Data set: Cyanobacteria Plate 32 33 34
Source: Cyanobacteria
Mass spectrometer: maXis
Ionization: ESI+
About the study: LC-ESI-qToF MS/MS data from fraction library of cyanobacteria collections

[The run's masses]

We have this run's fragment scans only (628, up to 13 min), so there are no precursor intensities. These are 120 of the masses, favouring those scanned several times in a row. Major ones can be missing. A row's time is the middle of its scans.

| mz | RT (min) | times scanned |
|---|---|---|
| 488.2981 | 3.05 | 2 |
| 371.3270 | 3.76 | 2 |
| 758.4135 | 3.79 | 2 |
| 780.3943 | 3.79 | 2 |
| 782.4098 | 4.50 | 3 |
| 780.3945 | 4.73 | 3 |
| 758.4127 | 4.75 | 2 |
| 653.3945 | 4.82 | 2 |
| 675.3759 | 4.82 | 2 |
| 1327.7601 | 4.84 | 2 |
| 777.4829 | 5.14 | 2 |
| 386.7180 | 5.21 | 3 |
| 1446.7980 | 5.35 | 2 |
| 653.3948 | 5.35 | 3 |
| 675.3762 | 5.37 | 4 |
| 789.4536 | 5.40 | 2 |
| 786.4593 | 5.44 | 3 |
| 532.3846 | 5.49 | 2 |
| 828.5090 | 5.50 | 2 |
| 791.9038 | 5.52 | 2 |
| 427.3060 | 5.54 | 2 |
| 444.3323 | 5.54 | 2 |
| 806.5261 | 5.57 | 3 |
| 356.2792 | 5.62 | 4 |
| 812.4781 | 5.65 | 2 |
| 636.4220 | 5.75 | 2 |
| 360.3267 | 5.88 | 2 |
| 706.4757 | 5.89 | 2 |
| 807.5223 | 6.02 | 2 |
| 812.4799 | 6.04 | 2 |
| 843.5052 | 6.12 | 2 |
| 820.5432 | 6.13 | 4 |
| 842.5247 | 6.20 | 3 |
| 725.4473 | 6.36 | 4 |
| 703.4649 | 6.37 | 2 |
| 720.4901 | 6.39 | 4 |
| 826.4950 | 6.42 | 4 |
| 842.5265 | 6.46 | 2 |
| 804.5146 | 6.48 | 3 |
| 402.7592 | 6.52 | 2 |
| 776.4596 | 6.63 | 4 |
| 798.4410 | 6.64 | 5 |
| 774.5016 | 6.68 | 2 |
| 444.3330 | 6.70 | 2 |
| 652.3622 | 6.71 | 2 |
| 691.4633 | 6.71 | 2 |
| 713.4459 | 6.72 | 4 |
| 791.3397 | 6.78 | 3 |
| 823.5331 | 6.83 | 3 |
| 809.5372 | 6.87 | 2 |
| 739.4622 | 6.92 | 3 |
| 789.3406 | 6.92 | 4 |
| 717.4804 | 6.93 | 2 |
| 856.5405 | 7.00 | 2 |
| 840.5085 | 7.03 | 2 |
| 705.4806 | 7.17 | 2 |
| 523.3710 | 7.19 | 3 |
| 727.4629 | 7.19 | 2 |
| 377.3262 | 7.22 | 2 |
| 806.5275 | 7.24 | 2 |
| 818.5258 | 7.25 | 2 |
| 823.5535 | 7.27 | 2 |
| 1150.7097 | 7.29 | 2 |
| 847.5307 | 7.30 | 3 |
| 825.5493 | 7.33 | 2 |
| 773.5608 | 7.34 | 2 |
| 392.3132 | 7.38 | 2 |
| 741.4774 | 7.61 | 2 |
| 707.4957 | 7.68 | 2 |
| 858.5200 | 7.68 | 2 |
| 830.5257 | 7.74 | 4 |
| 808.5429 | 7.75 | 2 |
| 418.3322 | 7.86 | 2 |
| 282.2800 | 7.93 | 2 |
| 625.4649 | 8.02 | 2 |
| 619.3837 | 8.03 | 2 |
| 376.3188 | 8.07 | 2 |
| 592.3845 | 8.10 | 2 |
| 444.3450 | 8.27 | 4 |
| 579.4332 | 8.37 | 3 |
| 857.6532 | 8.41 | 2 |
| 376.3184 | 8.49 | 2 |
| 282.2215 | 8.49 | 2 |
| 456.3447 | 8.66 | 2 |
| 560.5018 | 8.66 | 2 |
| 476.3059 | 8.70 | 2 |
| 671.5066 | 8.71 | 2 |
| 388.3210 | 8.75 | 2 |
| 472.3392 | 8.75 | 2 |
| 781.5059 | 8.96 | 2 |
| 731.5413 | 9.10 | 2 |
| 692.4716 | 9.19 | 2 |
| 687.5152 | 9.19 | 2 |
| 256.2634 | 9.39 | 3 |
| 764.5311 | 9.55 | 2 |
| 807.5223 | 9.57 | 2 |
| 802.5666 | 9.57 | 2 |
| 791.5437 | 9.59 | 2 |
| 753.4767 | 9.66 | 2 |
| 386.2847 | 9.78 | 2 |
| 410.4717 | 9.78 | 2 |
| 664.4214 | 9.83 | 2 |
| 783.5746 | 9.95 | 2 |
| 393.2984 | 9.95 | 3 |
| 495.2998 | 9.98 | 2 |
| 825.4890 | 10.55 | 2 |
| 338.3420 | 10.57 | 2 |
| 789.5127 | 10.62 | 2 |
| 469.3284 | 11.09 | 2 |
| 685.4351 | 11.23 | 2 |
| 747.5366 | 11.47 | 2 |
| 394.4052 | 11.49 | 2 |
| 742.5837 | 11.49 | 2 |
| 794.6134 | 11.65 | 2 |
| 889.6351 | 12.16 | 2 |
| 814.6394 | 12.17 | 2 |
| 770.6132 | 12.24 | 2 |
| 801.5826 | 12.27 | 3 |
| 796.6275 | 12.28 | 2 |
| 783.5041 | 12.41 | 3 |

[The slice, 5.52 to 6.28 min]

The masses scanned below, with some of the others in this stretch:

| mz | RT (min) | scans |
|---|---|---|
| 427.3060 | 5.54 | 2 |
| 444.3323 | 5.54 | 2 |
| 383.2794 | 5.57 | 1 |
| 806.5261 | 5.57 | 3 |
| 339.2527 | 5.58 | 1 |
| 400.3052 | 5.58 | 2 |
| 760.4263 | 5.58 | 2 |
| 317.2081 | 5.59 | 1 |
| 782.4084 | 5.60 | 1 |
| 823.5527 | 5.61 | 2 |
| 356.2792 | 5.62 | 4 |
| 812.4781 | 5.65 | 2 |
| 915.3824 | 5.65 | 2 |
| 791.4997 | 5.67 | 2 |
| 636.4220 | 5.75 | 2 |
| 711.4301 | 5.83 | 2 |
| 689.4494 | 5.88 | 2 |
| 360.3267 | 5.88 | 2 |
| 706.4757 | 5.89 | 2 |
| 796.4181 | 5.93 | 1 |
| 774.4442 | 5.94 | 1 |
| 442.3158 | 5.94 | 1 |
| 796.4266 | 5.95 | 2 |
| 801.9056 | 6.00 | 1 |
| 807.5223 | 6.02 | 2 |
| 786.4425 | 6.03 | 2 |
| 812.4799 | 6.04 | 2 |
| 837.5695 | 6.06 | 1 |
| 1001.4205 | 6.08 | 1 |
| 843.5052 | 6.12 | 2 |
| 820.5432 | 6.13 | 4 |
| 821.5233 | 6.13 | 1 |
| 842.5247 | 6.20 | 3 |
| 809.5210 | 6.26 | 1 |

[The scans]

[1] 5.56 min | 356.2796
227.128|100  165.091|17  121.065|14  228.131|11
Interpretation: Composition C20H38NO4+; not identified further. Estimated probability 1.00.
Fragment ions:
  227.128: C12H19O4+
  165.091: C10H13O2+
  121.065: C8H9O+

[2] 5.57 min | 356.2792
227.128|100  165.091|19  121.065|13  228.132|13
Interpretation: Tentatively CC(C)(C)CC(C)(C)c1ccc(OCCOCCOCCO)cc1 (C20H34O4, [M+NH4]+). Estimated probability 0.63.
Fragment ions:
  227.128: C12H19O4+
  165.091: C10H13O2+
  121.065: C8H9O+
Candidates for C20H34O4 [M+NH4]+, with the chance of each:
  CC(C)(C)CC(C)(C)c1ccc(OCCOCCOCCO)cc1 (0.63)
  CCCCCC(C)(C)c1ccc(OCCOCCOCCO)cc1 (0.06)
  none of these (0.31)

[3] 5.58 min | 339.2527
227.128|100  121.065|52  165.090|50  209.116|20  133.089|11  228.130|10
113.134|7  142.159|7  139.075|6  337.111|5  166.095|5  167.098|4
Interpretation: Appears at about the same time as scan 2, and the two masses fit one molecule, C20H34O4, as [M+NH4]+ there and [M+H]+ here. Tentatively CC(C)(C)CC(C)(C)c1ccc(OCCOCCOCCO)cc1 (C20H34O4, [M+H]+). Estimated probability 0.67.
Fragment ions:
  227.128: C12H19O4+
  209.116: C12H17O3+
  165.090: C10H13O2+
  139.075: C8H11O2+
  121.065: C8H9O+
  113.134: C8H17+
Candidates for C20H34O4 [M+H]+, with the chance of each:
  CC(C)(C)CC(C)(C)c1ccc(OCCOCCOCCO)cc1 (0.67)
  CCCCCC(C)(C)c1ccc(OCCOCCOCCO)cc1 (0.03)
  none of these (0.30)

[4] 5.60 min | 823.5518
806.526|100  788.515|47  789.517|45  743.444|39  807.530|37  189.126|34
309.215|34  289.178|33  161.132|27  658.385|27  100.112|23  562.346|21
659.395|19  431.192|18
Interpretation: Losses from the precursor: NH3 to 806.526, H2O + NH3 to 788.515. By mass alone: 100.112 C6H14N+.

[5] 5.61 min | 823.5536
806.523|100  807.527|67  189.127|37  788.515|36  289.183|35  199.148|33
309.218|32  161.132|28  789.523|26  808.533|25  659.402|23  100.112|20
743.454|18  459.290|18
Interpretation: Losses from the precursor: NH3 to 806.523, H2O + NH3 to 788.515. By mass alone: 161.132 C12H17+, 100.112 C6H14N+.

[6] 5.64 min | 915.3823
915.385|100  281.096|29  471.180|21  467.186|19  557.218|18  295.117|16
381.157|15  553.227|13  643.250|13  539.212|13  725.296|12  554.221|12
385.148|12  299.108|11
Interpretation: Likely formula C41H64O21 ([M+Na]+, ion C41H64NaO21+). Estimated probability 0.84.
Fragment ions:
  915.385: C41H64NaO21+ (precursor)
  557.218: C24H38NaO13+
  295.117: C15H19O6+
  281.096: C21H13O+

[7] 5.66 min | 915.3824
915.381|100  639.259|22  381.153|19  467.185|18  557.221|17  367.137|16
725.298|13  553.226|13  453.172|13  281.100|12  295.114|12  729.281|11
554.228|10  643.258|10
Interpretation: Likely formula C41H64O21 ([M+Na]+, ion C41H64NaO21+). Estimated probability 0.83.
Fragment ions:
  915.381: C41H64NaO21+ (precursor)
  639.259: C29H44NaO14+
  295.114: C13H20NaO6+

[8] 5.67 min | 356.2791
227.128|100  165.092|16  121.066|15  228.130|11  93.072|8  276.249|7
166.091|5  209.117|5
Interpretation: Tentatively CC(C)(C)CC(C)(C)c1ccc(OCCOCCOCCO)cc1 (C20H34O4, [M+NH4]+). This scan alone may not settle the call. Estimated probability 0.59.
Fragment ions:
  227.128: C12H19O4+
  165.092: C10H13O2+
Candidates for C20H34O4 [M+NH4]+, with the chance of each:
  CC(C)(C)CC(C)(C)c1ccc(OCCOCCOCCO)cc1 (0.59)
  CCCCCC(C)(C)c1ccc(OCCOCCOCCO)cc1 (0.05)
  none of these (0.36)

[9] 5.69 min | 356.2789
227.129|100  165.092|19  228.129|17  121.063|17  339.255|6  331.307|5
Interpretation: Tentatively CC(C)(C)CC(C)(C)c1ccc(OCCOCCOCCO)cc1 (C20H34O4, [M+NH4]+). Estimated probability 0.62.
Fragment ions:
  227.129: C12H19O4+
  165.092: C10H13O2+
Candidates for C20H34O4 [M+NH4]+, with the chance of each:
  CC(C)(C)CC(C)(C)c1ccc(OCCOCCOCCO)cc1 (0.62)
  CCCCCC(C)(C)c1ccc(OCCOCCOCCO)cc1 (0.06)
  none of these (0.32)

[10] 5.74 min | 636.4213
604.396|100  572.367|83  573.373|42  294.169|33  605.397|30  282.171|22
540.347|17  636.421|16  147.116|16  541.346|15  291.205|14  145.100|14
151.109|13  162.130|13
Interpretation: Losses from the precursor: CH4O to 604.396. By mass alone: 147.116 C11H15+. Ranked ion formulas (unconfirmed): C32H59N3NaO8+ 0.08.

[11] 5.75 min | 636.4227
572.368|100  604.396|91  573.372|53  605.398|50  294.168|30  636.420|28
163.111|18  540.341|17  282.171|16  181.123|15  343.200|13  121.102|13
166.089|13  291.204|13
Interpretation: Losses from the precursor: CH4O to 604.396. By mass alone: 121.102 C9H13+.

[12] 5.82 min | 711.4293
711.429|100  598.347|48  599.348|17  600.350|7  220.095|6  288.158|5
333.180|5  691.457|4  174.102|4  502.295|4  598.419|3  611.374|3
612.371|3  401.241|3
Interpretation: Likely formula C37H60N4O8 ([M+Na]+, ion C37H60N4NaO8+). This scan alone may not settle the call. Estimated probability 0.85.
Fragment ions:
  711.429: C37H60N4NaO8+ (precursor)
  611.374: C32H52N4NaO6+
  502.295: C30H41NNaO4+
  220.095: C10H15NNaO3+
  174.102: C10H12N3+
Candidates for C37H60N4O8 [M+Na]+, with the chance of each:
  Veraguamide C, C#CCCCC1OC(=O)C(C(C)C)N(C)C(=O)C2CCCN2C(=O)C(C(C)CC)OC(=O)C(C(C)C)N(C)C(=O)C(C(C)C)NC(=O)C1C (0.31)
  none of these (0.69)

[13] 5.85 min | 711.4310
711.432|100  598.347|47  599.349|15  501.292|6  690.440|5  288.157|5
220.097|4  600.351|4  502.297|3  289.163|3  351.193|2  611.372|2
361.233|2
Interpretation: Likely formula C37H60N4O8 ([M+Na]+, ion C37H60N4NaO8+). This scan alone may not settle the call. Estimated probability 0.90.
Fragment ions:
  711.432: C37H60N4NaO8+ (precursor)
  611.372: C35H51N2O7+
  220.097: C12H14NO3+
Candidates for C37H60N4O8 [M+Na]+, with the chance of each:
  Veraguamide C, C#CCCCC1OC(=O)C(C(C)C)N(C)C(=O)C2CCCN2C(=O)C(C(C)CC)OC(=O)C(C(C)C)N(C)C(=O)C(C(C)C)NC(=O)C1C (0.31)
  none of these (0.69)

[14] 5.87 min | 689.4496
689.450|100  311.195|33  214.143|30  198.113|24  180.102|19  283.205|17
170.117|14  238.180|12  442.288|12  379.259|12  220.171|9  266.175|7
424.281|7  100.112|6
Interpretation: Comes out with scan 12, and together they fit one molecule, C37H60N4O8, as [M+Na]+ there and [M+H]+ here. That would make the ion C37H61N4O8+.
Fragment ions:
  689.450: C37H61N4O8+ (precursor)
  424.281: C22H38N3O5+
  379.259: C21H35N2O4+
  311.195: C16H27N2O4+
  283.205: C20H27O+
  266.175: C15H24NO3+
  238.180: C14H24NO2+
  198.113: C10H16NO3+
  180.102: C10H14NO2+
  170.117: C9H16NO2+
  100.112: C6H14N+

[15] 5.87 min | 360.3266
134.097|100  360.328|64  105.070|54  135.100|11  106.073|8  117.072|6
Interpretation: Likely formula C24H41NO ([M+H]+, ion C24H42NO+). Estimated probability 0.98.
Fragment ions:
  360.328: C24H42NO+ (precursor)
  134.097: C9H12N+
  105.070: C8H9+
Candidates for C24H41NO [M+H]+, with the chance of each:
  CCCCCCCCCCCCCC(=O)CCNCCc1ccccc1 (in silico) (0.10)
  none of these (0.90)

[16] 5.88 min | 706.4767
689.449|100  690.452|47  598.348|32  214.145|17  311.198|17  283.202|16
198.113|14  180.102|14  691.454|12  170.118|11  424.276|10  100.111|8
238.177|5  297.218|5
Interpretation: Elutes with scan 12, and together they fit one molecule, C37H60N4O8, as [M+Na]+ there and [M+NH4]+ here. That would make the ion C37H64N5O8+.
Fragment ions:
  689.449: C37H61N4O8+ loss of NH3
  424.276: C17H38N5O7+
  311.198: C16H27N2O4+
  297.218: C16H29N2O3+
  283.202: C15H27N2O3+
  238.177: C9H24N3O4+
  214.145: C14H18N2+•
  198.113: C10H16NO3+
  180.102: C10H14NO2+
  170.118: C9H16NO2+

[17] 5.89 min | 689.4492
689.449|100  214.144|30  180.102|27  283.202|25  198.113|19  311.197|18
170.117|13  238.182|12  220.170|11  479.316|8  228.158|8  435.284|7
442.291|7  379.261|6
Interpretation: Appears at about the same time as scan 12, and the two masses fit one molecule, C37H60N4O8, as [M+Na]+ there and [M+H]+ here. The ion is then C37H61N4O8+.
Fragment ions:
  689.449: C37H61N4O8+ (precursor)
  479.316: C31H43O4+
  442.291: C22H40N3O6+
  311.197: C16H27N2O4+
  283.202: C15H27N2O3+
  220.170: C14H22NO+
  214.144: C11H20NO3+
  198.113: C10H16NO3+
  180.102: C10H14NO2+
  170.117: C9H16NO2+

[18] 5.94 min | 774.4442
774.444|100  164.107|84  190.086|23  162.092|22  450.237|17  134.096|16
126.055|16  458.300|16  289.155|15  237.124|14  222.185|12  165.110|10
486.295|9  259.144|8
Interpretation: By mass alone: 164.107 C10H14NO+, 134.096 C9H12N+.

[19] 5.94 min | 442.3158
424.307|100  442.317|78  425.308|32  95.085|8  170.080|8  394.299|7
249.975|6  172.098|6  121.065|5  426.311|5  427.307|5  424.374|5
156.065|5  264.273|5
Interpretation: Ion formula probably C24H44NO6+. Estimated probability 0.78.
Fragment ions:
  442.317: C24H44NO6+ (precursor)
  424.307: C24H42NO5+ loss of H2O
  172.098: C8H14NO3+
  170.080: C8H12NO3+
  156.065: C7H10NO3+
  121.065: C8H9O+
  95.085: C7H11+

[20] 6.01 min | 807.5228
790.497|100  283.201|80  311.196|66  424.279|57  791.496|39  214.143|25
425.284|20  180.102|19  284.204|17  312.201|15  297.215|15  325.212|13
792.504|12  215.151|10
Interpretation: Losses from the precursor: NH3 to 790.497.

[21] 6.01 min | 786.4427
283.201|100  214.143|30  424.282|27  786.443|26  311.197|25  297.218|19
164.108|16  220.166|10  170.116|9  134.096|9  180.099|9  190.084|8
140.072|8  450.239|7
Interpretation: By mass alone: 164.108 C10H14NO+, 134.096 C9H12N+.

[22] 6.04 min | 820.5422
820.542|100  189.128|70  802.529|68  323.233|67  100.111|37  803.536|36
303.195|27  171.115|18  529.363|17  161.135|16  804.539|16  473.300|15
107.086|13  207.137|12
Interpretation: Losses from the precursor: H2O to 802.529. By mass alone: 107.086 C8H11+, 100.111 C6H14N+.

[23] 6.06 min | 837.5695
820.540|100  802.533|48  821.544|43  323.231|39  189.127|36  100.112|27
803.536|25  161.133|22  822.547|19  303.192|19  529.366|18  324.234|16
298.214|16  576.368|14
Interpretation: Losses from the precursor: NH3 to 820.540, H2O + NH3 to 802.533. By mass alone: 161.133 C12H17+, 100.112 C6H14N+.

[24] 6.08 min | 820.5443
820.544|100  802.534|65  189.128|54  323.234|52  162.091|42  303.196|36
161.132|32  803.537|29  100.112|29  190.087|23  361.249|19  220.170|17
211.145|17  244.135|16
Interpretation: Losses from the precursor: H2O to 802.534. By mass alone: 161.132 C12H17+, 100.112 C6H14N+.

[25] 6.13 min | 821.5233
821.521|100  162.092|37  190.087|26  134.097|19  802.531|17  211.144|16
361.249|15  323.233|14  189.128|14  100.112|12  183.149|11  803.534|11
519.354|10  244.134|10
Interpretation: By mass alone: 134.097 C9H12N+, 100.112 C6H14N+.

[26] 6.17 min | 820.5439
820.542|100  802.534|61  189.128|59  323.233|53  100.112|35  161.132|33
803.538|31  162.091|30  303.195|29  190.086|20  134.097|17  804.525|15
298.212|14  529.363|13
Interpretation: Losses from the precursor: H2O to 802.534. By mass alone: 161.132 C12H17+, 134.097 C9H12N+, 100.112 C6H14N+.

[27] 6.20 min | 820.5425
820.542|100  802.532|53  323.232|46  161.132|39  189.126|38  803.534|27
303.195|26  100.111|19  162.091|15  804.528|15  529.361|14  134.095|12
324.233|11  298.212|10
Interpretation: Losses from the precursor: H2O to 802.532. By mass alone: 161.132 C12H17+, 100.111 C6H14N+.

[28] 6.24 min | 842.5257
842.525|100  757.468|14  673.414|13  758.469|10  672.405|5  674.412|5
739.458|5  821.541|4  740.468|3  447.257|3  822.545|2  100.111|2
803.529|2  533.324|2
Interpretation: [M+Na]+ of C43H73N5O10; a weak lead is CCC=C(C)C1OC(=O)C(C)N(C)C(=O)C(C(C)C)NC(=O)CN(C)C(=O)C(CC(C)C)N(C)C(=O)C(C(C)C)NC(=O)C(C(C)C)OC(=O)C(C)=CCC(O)C1C or something close to it. Estimated probability 0.51. Likely class: Peptidomimetics. This scan alone may not settle the call.
Fragment ions:
  842.525: C43H73N5NaO10+ (precursor)
  739.458: C39H64N4NaO8+
  672.405: C36H59NNaO9+
  100.111: C6H14N+
Candidates for C43H73N5O10 [M+Na]+, with the chance of each:
  CCC=C(C)C1OC(=O)C(C)N(C)C(=O)C(C(C)C)NC(=O)CN(C)C(=O)C(CC(C)C)N(C)C(=O)C(C(C)C)NC(=O)C(C(C)C)OC(=O)C(C)=CCC(O)C1C (0.31)
  Aurilide C, CCC=C(C)C1OC(=O)C(C)N(C)C(=O)C(C(C)C)N=C(O)CN(C)C(=O)C(C(C)CC)N(C)C(=O)C(C(C)C)N=C(O)C(C(C)C)OC(=O)C(C)=CCC(O)C1C (0.17)
  none of these (0.52)

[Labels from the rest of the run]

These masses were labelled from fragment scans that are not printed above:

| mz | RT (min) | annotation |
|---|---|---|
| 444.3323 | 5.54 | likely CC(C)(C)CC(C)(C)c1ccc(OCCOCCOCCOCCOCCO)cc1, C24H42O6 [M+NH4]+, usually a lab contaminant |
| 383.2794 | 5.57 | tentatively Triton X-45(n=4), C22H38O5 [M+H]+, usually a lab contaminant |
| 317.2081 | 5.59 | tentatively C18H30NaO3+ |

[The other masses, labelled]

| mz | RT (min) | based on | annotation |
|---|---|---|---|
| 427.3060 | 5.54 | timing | probably [M+H]+ of the molecule that gives 444.3323 (likely CC(C)(C)CC(C)(C)c1ccc(OCCOCCOCCOCCOCCO)cc1), usually a lab contaminant |
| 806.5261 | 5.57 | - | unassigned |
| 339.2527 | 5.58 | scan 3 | tentatively CC(C)(C)CC(C)(C)c1ccc(OCCOCCOCCO)cc1, C20H34O4 [M+H]+, usually a lab contaminant |
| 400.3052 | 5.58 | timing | probably [M+NH4]+ of the molecule that gives 383.2794 (tentatively Triton X-45(n=4)), usually a lab contaminant |
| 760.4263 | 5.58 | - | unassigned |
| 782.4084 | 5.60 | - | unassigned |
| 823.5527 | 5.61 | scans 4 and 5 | unassigned |
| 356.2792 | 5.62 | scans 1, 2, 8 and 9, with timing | probably [M+NH4]+ of the molecule that gives 339.2527 (tentatively CC(C)(C)CC(C)(C)c1ccc(OCCOCCOCCO)cc1), usually a lab contaminant |
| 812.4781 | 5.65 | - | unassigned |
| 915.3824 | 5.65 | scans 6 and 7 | probably C41H64O21 [M+Na]+ |
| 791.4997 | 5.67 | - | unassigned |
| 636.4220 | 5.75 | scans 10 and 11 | unassigned |
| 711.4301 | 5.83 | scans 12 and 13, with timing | probably [M+Na]+ of the molecule that gives 706.4757 (C37H60N4O8) |
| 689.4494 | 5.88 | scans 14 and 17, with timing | probably [M+H]+ of the molecule that gives 706.4757 (C37H60N4O8) |
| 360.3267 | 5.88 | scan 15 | probably C24H41NO [M+H]+ |
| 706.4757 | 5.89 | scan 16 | probably C37H60N4O8 [M+NH4]+ |
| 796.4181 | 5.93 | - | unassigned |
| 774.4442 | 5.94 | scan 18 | unassigned |
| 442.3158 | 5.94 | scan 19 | tentatively C24H44NO6+ |
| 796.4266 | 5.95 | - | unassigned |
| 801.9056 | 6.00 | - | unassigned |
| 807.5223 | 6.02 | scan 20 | unassigned |
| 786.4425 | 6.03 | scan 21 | unassigned |
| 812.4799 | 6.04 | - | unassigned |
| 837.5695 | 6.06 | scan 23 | unassigned |
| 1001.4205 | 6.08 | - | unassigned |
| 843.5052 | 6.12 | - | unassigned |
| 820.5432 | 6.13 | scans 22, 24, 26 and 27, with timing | probably [M+H]+ of the molecule that gives 842.5247 (C43H73N5O10) |
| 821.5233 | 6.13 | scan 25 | unassigned |
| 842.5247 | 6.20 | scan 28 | tentatively CCC=C(C)C1OC(=O)C(C)N(C)C(=O)C(C(C)C)NC(=O)CN(C)C(=O)C(CC(C)C)N(C)C(=O)C(C(C)C)NC(=O)C(C(C)C)OC(=O)C(C)=CCC(O)C1C or an isomer, C43H73N5O10 [M+Na]+ |
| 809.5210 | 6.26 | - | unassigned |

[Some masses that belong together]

- At 5.54 min, 2 masses probably come from one molecule, likely CC(C)(C)CC(C)(C)c1ccc(OCCOCCOCCOCCOCCO)cc1 (C24H42O6), usually a lab contaminant: 444.3323 [M+NH4]+ and 427.3060 [M+H]+.
- At 5.57 min, 2 masses probably come from one molecule, tentatively Triton X-45(n=4) (C22H38O5), usually a lab contaminant: 383.2794 [M+H]+ and 400.3052 [M+NH4]+.
- At 5.58 min, 2 masses probably come from one molecule, tentatively CC(C)(C)CC(C)(C)c1ccc(OCCOCCOCCO)cc1 (C20H34O4), usually a lab contaminant: 339.2527 [M+H]+ and 356.2792 [M+NH4]+.
- At 5.89 min, 3 masses probably come from one molecule, C37H60N4O8: 706.4757 [M+NH4]+, 689.4494 [M+H]+ and 711.4301 [M+Na]+.
- At 6.20 min, 2 masses probably come from one molecule, tentatively CCC=C(C)C1OC(=O)C(C)N(C)C(=O)C(C(C)C)NC(=O)CN(C)C(=O)C(CC(C)C)N(C)C(=O)C(C(C)C)NC(=O)C(C(C)C)OC(=O)C(C)=CCC(O)C1C or an isomer (C43H73N5O10): 842.5247 [M+Na]+ and 820.5432 [M+H]+.